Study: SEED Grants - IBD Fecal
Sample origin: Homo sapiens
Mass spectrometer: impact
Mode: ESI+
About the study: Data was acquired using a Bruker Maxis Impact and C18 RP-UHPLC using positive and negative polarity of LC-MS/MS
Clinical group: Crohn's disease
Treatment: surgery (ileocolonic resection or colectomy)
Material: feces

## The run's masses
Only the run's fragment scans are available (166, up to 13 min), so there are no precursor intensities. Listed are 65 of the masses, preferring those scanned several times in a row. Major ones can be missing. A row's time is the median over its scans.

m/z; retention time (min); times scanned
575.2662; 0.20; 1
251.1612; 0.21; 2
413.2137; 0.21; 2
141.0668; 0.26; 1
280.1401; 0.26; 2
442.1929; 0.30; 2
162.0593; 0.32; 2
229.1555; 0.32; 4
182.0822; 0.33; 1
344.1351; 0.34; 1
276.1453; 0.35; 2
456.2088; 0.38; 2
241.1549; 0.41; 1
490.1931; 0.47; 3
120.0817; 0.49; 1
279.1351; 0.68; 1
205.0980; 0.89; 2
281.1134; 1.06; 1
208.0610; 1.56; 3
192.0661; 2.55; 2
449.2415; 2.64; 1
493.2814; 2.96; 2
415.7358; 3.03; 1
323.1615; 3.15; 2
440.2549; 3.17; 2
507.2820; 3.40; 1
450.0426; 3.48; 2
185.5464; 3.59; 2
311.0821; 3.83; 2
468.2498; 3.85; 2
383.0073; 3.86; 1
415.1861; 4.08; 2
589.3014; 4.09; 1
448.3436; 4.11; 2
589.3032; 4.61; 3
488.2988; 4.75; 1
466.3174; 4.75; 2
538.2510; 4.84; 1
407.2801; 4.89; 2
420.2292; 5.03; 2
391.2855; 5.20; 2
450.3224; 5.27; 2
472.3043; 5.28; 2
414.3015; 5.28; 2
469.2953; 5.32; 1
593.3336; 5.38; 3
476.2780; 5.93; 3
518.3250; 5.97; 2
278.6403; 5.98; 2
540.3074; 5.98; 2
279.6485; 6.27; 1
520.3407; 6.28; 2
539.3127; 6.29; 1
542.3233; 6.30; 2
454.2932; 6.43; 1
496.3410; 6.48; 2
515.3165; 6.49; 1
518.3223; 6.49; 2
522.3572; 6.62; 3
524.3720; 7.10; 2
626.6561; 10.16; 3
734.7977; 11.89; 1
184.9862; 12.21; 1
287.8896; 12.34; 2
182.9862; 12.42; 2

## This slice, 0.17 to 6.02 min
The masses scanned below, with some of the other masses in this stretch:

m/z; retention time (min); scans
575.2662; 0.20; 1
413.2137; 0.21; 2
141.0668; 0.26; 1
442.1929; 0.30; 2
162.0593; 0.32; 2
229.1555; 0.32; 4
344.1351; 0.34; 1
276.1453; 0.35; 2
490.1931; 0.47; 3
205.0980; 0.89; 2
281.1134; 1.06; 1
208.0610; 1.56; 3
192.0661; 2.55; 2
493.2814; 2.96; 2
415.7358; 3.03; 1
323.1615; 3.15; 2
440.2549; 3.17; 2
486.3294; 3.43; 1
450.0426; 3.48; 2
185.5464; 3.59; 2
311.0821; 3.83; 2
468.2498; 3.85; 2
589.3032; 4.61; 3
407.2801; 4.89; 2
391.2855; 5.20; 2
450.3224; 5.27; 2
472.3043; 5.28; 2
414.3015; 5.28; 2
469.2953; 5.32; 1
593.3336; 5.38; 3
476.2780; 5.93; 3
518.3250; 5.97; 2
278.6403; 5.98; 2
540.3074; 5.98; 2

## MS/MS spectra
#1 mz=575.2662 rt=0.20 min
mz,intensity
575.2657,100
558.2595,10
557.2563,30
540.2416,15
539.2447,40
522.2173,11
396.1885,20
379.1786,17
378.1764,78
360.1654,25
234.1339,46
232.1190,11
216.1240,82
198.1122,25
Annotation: Losses from the precursor: H2O to 557.2563, 2 H2O to 539.2447.

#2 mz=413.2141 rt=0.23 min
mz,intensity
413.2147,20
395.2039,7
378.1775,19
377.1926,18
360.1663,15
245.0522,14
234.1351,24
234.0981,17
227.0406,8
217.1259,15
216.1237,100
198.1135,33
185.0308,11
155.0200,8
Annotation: Likely formula C16H32N2O10 ([M+H]+, ion C16H33N2O10+). This scan alone may not settle the call.
Annotated peaks:
  185.0308 = C4H9O8+
  198.1135 = C10H16NO3+
  216.1237 = C10H18NO4+
  227.0406 = C6H11O9+
  234.0981 = C9H16NO6+
  234.1351 = C10H20NO5+
  245.0522 = C6H13O10+
  360.1663 = C16H26NO8+ loss of 2 H2O + NH3
  377.1926 = C16H29N2O8+ loss of 2 H2O
  378.1775 = C16H28NO9+ loss of H2O + NH3
  395.2039 = C16H31N2O9+ loss of H2O
  413.2147 = precursor

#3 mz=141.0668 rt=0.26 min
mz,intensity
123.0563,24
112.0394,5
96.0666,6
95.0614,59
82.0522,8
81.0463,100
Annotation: Likely imidazole propionate, O=C(O)CCc1c[nH]cn1 (C6H8N2O2, [M+H]+). Much of the strong signal is not assigned to this ion.

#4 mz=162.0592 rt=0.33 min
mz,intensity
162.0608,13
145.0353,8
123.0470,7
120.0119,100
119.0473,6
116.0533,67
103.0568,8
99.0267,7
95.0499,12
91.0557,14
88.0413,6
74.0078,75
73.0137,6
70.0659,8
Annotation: Likely formula C6H11NO2S ([M+H]+, ion C6H12NO2S+). This scan alone may not settle the call.
Possible structures for C6H11NO2S [M+H]+ (probability):
  S-allyl-L-cysteine, C=CCSCC(N)C(=O)O 0.34
  not listed 0.66
Annotated peaks:
  70.0659 = C4H8N+ loss of C2H4O2S
  95.0499 = C6H7O+
  99.0267 = C5H7S+ loss of CH5NO2
  116.0533 = C5H10NS+ loss of CH2O2
  120.0119 = C3H6NO2S+ loss of C3H6
  162.0608 = precursor

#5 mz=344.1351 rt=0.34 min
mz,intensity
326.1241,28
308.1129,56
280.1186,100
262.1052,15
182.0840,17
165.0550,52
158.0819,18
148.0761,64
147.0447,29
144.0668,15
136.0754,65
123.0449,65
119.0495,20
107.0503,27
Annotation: [M+H]+ of C15H21NO8; probably N-Fructosyl tyrosine, O=C(O)C(Cc1ccc(O)cc1)NCC1(O)OC(CO)C(O)C1O or a near isomer. Likely class: Carboxylic acids and derivatives.
Possible structures for C15H21NO8 [M+H]+ (probability):
  N-(1-deoxy-fructopyranos-1-yl)-tyrosine betaine, O=C(O)C(Cc1ccc(O)cc1)NCC1(O)OCC(O)C(O)C1O 0.16
  N-Fructosyl tyrosine, O=C(O)C(Cc1ccc(O)cc1)NCC1(O)OC(CO)C(O)C1O 0.16
  O=C(O)C(Cc1ccc(O)cc1)NCC(=O)C(O)C(O)C(O)CO 0.04
  not listed 0.64
Annotated peaks:
  107.0503 = C7H7O+
  119.0495 = C8H7O+
  123.0449 = C7H7O2+
  136.0754 = C8H10NO+
  144.0668 = C6H10NO3+
  147.0447 = C9H7O2+
  148.0761 = C9H10NO+
  158.0819 = C7H12NO3+
  165.0550 = C9H9O3+
  280.1186 = C14H18NO5+ loss of CH2O2 + H2O
  308.1129 = C15H18NO6+ loss of 2 H2O
  326.1241 = C15H20NO7+ loss of H2O

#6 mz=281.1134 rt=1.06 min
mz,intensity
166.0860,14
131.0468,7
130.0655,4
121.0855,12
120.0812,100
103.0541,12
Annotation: Tentatively beta-aspartyl-phenylalanine, NC(CC(=O)NC(Cc1ccccc1)C(=O)O)C(=O)O (C13H16N2O5, [M+H]+).
Possible structures for C13H16N2O5 [M+H]+ (probability):
  beta-aspartyl-phenylalanine, NC(CC(=O)NC(Cc1ccccc1)C(=O)O)C(=O)O 0.54
  Asp-Phe, NC(CC(=O)O)C(=O)NC(Cc1ccccc1)C(=O)O 0.06
  not listed 0.40
Annotated peaks:
  103.0541 = C8H7+
  120.0812 = C8H10N+

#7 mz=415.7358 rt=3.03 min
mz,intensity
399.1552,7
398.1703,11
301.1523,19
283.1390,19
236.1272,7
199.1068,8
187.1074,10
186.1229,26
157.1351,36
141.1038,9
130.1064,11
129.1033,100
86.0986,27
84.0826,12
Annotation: Small ions: 157.1351 C8H17N2O+, 141.1038 C7H13N2O+, 129.1033 C6H13N2O+.

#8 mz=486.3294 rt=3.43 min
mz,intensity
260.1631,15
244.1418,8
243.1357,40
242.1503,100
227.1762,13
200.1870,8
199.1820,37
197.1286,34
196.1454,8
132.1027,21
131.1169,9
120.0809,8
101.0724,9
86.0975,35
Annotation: Likely formula C23H43N5O6 ([M+H]+, ion C23H44N5O6+).
Annotated peaks:
  86.0975 = C5H12N+
  101.0724 = C4H9N2O+
  120.0809 = C8H10N+
  132.1027 = C6H14NO2+
  196.1454 = C10H18N3O+
  197.1286 = C10H17N2O2+
  199.1820 = C11H23N2O+
  227.1762 = C12H23N2O2+
  242.1503 = C11H20N3O3+
  243.1357 = C11H19N2O4+

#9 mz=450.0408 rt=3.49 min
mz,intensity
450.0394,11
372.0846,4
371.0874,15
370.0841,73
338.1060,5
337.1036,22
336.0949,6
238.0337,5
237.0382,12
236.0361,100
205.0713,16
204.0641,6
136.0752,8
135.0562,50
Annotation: Tentatively Cc1c(OCC(F)(F)F)ccnc1CSc1nc2ccc(OS(=O)(=O)O)cc2[nH]1 or a related isomer (C16H14F3N3O5S2, [M+H]+). Likely class: Benzimidazoles.
Possible structures for C16H14F3N3O5S2 [M+H]+ (probability):
  Cc1c(OCC(F)(F)F)ccnc1CSc1nc2ccc(OS(=O)(=O)O)cc2[nH]1 0.39
  Cc1c(OCC(F)(F)F)ccnc1CSc1nc2c(OS(=O)(=O)O)cccc2[nH]1 0.29
  not listed 0.32
Annotated peaks:
  337.1036 = C16H14F3N3O2+•
  370.0841 = C16H15F3N3O2S+ loss of SO3
  450.0394 = precursor

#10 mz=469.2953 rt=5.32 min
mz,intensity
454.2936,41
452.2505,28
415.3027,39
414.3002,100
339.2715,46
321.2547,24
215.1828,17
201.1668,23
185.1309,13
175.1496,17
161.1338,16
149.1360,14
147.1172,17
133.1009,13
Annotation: Best ion formula, uncertain: C29H41O5+. This scan alone may not settle the call. Much of the strong signal is not assigned to this ion.

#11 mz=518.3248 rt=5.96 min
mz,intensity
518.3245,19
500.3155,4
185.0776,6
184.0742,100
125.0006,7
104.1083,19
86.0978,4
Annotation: LPC 18:3, C26H48NO7P, [M+H]+; lysophosphatidylcholine by its class-specific fragments.
Annotated peaks:
  104.1083 = C5H14NO+
  125.0006 = C2H6O4P+
  184.0742 = C5H15NO4P+
  500.3155 = C26H47NO6P+ loss of H2O
  518.3245 = precursor

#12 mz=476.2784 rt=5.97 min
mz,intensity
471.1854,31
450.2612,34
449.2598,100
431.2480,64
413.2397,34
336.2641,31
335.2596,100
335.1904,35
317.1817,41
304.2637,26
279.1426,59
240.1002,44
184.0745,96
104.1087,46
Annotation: Best ion formula, uncertain: C23H43NO7P+. This scan alone may not settle the call.

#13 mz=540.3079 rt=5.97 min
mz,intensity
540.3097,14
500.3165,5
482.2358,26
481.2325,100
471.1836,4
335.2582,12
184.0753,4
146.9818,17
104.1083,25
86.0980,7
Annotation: Elutes with scan 11, and the two masses fit one molecule, C26H48NO7P, as [M+H]+ there and [M+Na]+ here. That would make the ion C26H48NNaO7P+.

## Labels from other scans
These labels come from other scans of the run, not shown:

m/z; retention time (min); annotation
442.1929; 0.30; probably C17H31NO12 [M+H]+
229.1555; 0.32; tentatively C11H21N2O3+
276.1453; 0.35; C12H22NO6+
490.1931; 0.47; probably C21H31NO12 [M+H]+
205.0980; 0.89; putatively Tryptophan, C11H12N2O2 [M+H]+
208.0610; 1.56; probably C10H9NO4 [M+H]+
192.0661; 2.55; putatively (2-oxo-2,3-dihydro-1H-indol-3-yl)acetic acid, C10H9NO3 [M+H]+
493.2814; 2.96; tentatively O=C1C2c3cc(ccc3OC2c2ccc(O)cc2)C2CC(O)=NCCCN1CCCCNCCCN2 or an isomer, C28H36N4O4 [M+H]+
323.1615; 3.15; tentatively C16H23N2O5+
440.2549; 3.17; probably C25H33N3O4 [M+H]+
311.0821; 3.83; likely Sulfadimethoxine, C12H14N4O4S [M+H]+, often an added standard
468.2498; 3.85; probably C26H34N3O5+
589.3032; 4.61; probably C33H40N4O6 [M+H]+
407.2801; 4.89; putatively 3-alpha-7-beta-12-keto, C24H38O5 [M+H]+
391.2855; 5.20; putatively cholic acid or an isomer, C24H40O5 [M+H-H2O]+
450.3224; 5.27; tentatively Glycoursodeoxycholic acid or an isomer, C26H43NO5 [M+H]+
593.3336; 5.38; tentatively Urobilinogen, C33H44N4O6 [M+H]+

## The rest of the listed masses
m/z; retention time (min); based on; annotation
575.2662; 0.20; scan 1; unknown
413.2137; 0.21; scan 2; probably C16H32N2O10 [M+H]+
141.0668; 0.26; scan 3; likely imidazole propionate, C6H8N2O2 [M+H]+ (the spectrum may be mixed)
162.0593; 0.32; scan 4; probably C6H11NO2S [M+H]+
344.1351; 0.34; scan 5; likely N-Fructosyl tyrosine or an isomer, C15H21NO8 [M+H]+
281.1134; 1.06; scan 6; tentatively beta-aspartyl-phenylalanine, C13H16N2O5 [M+H]+
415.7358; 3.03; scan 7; unknown
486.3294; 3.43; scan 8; probably C23H43N5O6 [M+H]+
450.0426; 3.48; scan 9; tentatively Cc1c(OCC(F)(F)F)ccnc1CSc1nc2ccc(OS(=O)(=O)O)cc2[nH]1 or an isomer, C16H14F3N3O5S2 [M+H]+
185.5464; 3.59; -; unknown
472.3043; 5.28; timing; probably [M+Na]+ of the molecule that gives 450.3224 (tentatively Glycoursodeoxycholic acid or an isomer)
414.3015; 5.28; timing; probably [M+H-2H2O]+ of the molecule that gives 450.3224 (tentatively Glycoursodeoxycholic acid or an isomer)
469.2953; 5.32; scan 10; tentatively C29H41O5+ (the spectrum may be mixed)
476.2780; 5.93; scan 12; tentatively C23H43NO7P+
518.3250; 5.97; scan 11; LPC 18:3, C26H48NO7P [M+H]+
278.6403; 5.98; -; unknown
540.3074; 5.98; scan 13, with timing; probably [M+Na]+ of the molecule that gives 518.3250 (LPC 18:3)

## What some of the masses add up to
- At 5.27 min, 3 masses probably come from one molecule, tentatively Glycoursodeoxycholic acid or an isomer (C26H43NO5): 450.3224 [M+H]+, 472.3043 [M+Na]+ and 414.3015 [M+H-2H2O]+.
- At 5.97 min, 2 masses probably come from one molecule, LPC 18:3 (C26H48NO7P): 518.3250 [M+H]+ and 540.3074 [M+Na]+.